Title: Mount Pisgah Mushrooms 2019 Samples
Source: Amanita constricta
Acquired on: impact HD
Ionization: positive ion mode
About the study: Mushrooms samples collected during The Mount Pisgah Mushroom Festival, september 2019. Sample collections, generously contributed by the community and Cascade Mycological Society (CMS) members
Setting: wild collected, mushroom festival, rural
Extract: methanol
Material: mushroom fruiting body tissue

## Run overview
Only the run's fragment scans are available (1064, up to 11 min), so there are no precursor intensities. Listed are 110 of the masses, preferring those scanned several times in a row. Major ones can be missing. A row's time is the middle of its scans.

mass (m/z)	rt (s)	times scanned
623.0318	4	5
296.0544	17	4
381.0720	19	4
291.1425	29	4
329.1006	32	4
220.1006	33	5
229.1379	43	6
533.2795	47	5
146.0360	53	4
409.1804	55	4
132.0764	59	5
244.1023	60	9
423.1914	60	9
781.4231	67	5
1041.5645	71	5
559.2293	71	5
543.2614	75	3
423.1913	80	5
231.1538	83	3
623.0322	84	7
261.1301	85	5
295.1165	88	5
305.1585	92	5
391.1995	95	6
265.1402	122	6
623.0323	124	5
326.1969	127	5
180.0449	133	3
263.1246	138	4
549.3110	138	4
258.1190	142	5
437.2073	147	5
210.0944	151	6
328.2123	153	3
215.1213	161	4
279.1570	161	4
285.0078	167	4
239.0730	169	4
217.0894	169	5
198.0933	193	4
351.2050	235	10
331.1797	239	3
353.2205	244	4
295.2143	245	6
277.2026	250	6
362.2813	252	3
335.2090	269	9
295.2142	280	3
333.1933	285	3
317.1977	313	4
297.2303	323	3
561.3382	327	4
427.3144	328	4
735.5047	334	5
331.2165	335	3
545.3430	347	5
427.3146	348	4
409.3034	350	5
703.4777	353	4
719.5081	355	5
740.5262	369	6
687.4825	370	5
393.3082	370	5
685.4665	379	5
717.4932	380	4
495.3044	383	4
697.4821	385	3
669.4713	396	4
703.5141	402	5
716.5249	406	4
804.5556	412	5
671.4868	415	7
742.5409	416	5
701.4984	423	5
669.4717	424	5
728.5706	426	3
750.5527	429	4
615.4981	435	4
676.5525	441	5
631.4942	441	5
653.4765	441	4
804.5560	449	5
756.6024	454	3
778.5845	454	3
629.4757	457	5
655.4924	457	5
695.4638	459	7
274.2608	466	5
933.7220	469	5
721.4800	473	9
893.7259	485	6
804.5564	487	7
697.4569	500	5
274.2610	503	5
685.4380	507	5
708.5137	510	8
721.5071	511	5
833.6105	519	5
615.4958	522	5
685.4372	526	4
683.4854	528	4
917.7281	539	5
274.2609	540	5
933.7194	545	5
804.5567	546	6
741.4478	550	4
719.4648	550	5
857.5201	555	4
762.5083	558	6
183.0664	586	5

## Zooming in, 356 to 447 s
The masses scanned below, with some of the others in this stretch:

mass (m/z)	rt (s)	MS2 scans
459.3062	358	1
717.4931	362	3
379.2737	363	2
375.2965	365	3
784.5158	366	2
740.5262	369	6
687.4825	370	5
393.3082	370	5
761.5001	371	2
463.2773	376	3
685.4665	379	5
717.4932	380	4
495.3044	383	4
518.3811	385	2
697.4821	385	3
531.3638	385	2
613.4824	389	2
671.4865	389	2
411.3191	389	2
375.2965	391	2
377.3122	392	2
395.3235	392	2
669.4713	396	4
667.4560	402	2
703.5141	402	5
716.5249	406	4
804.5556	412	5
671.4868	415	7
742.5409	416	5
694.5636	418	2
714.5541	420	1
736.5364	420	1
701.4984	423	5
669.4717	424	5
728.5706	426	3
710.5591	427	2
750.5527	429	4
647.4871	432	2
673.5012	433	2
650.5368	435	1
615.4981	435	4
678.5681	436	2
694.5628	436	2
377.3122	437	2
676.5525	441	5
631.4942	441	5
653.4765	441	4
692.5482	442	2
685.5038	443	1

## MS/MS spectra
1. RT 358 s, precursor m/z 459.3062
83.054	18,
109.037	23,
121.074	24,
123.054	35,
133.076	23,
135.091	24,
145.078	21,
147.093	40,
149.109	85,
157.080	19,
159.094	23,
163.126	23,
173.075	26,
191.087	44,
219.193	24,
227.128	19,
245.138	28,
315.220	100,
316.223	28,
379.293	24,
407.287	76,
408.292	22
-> By mass alone: 135.091 C8H11N2+, 133.076 C8H9N2+.

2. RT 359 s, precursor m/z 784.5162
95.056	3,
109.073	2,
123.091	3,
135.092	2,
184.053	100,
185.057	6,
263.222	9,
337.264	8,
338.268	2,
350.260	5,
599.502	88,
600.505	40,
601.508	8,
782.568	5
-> Tentatively the lipid PS 34:1 (C40H76NO10P, [M+Na]+). This ion alone may not settle the call.
Peaks: 263.222 C14H31O4+

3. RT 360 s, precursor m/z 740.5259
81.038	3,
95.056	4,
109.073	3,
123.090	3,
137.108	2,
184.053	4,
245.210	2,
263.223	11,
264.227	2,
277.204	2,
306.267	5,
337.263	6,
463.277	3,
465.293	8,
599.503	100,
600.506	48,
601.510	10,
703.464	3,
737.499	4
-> Level 3: PE 36:4 | C41H74NO8P | [M+H]+. Only the total of carbons and double bonds is known.
Peaks: 599.503 C39H67O4+; 263.223 C14H31O4+

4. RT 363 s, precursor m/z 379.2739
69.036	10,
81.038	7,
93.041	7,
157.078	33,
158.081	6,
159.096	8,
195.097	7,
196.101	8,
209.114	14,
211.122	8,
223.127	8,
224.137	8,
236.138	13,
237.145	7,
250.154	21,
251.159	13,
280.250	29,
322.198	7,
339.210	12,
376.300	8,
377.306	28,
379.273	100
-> Unknown.

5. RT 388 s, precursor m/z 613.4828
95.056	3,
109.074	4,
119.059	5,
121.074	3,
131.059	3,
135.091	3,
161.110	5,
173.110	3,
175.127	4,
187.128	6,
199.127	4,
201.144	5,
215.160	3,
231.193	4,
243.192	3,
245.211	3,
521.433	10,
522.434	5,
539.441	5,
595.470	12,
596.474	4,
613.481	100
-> Losses from the precursor: H2O to 595.470. By mass alone: 135.091 C8H11N2+.

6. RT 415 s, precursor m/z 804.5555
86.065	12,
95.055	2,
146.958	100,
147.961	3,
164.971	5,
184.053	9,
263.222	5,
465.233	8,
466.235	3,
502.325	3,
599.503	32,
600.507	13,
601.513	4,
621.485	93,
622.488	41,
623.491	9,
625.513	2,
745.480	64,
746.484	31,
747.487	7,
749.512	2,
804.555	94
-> Tentative composition C44H80NNaO8P+. A better scan would help confirm this.
Peaks: 804.555 C44H80NNaO8P+ precursor; 745.480 C41H71NaO8P+; 263.222 C14H31O4+; 164.971 C5H3NaO3P+

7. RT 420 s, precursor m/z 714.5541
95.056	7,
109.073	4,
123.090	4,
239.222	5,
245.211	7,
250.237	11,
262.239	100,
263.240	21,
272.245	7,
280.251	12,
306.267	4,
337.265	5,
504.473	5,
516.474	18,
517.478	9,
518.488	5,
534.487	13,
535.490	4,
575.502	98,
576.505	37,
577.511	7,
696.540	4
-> Tentatively the lipid HexCer 34:2;O3 (C40H75NO9, [M+H]+).
Peaks: 696.540 C40H74NO8+; 575.502 C37H67O4+; 534.487 C34H64NO3+; 262.239 C14H32NO3+; 245.211 C14H29O3+

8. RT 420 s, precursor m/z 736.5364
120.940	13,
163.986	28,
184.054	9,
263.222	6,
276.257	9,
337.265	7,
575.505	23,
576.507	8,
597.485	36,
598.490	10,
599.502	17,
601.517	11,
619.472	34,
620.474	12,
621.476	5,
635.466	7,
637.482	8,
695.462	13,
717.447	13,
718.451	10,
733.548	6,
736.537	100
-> Elutes with scan 7, and together they fit one molecule, C40H75NO9, as [M+H]+ there and [M+Na]+ here. Tentatively the lipid HexCer 34:2;O3 (C40H75NO9, [M+Na]+). This ion alone may not settle the call.
Peaks: 736.537 C40H75NNaO9+ precursor; 575.505 C37H67O4+; 263.222 C14H31O4+

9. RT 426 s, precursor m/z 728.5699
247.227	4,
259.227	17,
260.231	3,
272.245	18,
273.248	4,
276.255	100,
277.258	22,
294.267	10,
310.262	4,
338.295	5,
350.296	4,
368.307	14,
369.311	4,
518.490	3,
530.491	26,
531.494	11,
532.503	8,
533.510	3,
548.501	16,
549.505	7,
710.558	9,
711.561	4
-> Tentative composition C41H78NO9+. A better scan would help confirm this.

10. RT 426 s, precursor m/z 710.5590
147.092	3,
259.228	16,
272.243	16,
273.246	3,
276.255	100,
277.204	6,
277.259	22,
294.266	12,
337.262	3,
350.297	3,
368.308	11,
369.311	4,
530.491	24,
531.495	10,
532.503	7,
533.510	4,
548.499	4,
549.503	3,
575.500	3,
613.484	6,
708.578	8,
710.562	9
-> Tentative composition C41H76NO8+. A better scan would help confirm this.

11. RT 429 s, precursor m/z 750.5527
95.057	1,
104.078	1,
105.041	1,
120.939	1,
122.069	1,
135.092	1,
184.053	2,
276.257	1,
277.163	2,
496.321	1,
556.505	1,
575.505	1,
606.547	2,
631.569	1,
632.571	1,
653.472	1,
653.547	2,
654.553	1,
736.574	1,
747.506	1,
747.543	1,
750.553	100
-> Tentative composition C43H76NO9+. A better scan would help confirm this.

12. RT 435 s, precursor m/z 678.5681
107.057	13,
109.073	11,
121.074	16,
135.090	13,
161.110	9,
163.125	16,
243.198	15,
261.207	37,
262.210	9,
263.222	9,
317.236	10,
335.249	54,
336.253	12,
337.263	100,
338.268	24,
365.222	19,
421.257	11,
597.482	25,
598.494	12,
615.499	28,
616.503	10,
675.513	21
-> Not annotated.

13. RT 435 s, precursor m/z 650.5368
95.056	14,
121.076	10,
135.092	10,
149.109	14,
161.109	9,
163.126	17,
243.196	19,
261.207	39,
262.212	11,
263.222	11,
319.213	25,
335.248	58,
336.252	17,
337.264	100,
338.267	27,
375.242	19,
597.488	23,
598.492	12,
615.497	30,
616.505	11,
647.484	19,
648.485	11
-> Losses from the precursor: H2O + NH3 to 615.497. By mass alone: 121.076 C7H9N2+.

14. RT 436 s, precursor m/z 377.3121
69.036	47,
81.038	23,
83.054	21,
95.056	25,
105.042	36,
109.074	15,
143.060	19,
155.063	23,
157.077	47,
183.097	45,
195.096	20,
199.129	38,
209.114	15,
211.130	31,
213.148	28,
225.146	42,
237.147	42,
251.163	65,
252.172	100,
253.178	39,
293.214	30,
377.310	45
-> By mass alone: 143.060 C9H7N2+.

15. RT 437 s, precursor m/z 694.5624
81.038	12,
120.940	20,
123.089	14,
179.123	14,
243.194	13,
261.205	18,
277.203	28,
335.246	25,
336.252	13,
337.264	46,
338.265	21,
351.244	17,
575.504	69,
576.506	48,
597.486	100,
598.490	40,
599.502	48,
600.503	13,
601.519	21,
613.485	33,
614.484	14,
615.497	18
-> Not annotated.

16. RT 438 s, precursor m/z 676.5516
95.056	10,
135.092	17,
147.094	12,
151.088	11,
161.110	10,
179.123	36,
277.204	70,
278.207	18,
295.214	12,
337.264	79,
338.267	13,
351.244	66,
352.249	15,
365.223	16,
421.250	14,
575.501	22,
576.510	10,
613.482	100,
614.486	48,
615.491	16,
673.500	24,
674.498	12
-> By mass alone: 135.092 C8H11N2+.

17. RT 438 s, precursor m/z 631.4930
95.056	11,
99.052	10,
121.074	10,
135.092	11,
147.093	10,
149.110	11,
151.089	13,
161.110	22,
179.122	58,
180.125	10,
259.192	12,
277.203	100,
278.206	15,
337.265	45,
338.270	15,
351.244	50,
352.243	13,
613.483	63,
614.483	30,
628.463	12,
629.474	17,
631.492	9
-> Losses from the precursor: H2O to 613.483. By mass alone: 135.092 C8H11N2+.

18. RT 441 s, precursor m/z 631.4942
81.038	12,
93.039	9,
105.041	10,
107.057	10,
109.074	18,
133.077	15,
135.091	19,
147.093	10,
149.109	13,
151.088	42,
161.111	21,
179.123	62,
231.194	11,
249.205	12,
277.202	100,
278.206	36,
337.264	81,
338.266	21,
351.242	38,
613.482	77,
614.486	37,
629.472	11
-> Losses from the precursor: H2O to 613.482. By mass alone: 135.091 C8H11N2+.

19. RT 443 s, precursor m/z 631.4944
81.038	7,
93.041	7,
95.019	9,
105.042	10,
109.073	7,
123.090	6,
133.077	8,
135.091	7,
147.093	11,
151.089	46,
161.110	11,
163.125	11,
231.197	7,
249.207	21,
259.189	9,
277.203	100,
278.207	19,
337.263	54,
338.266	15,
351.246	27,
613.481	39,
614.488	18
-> Losses from the precursor: H2O to 613.481. By mass alone: 135.091 C8H11N2+.

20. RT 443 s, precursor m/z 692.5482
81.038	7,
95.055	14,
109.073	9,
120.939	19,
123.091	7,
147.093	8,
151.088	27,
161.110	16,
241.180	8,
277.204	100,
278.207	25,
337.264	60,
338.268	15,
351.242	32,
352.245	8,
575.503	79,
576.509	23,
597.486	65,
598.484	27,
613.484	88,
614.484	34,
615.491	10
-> By mass alone: 123.091 C7H11N2+.

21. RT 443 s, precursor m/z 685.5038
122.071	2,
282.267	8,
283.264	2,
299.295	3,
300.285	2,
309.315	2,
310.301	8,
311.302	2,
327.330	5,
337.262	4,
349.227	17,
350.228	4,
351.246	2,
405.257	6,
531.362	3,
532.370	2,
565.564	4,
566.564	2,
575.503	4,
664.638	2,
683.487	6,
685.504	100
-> By mass alone: 122.071 C6H8N3+.

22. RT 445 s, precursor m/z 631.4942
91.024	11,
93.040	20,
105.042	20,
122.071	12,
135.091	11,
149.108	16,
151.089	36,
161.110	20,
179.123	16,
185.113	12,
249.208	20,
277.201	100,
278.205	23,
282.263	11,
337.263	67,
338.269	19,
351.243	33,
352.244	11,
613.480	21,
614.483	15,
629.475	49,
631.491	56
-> Losses from the precursor: H2O to 613.480. By mass alone: 135.091 C8H11N2+, 122.071 C6H8N3+.

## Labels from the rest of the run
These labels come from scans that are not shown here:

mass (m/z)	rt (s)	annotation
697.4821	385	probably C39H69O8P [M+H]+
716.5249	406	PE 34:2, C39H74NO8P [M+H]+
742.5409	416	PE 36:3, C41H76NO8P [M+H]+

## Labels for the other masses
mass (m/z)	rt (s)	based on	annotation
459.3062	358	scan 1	unassigned
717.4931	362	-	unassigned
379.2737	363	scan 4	unassigned
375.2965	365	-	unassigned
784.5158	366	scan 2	tentatively PS 34:1, C40H76NO10P [M+Na]+
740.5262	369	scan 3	PE 36:4, C41H74NO8P [M+H]+
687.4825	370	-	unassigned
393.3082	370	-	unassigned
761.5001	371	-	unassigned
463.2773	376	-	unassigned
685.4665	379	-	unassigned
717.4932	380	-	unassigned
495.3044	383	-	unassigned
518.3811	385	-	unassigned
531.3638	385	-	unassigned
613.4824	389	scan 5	unassigned
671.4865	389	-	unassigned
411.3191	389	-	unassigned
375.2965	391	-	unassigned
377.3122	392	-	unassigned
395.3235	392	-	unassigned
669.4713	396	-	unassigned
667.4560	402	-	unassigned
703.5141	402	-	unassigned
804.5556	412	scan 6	tentatively C44H80NNaO8P+
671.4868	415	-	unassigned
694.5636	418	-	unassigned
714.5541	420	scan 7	tentatively HexCer 34:2;O3, C40H75NO9 [M+H]+
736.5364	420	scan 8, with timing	probably [M+Na]+ of the molecule that gives 714.5541 (tentatively HexCer 34:2;O3)
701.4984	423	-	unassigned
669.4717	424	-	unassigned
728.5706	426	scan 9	tentatively C41H78NO9+
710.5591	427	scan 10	tentatively C41H76NO8+
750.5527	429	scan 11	tentatively C43H76NO9+
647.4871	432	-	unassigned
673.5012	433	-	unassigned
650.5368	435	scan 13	unassigned
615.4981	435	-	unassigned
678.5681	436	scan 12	unassigned
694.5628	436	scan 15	unassigned
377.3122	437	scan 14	unassigned
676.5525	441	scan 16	unassigned
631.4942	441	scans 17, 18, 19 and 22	unassigned
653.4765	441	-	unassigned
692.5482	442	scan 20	unassigned
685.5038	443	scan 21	unassigned

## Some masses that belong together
- At 420 s, 2 masses probably come from one molecule, tentatively HexCer 34:2;O3 (C40H75NO9): 714.5541 [M+H]+ and 736.5364 [M+Na]+.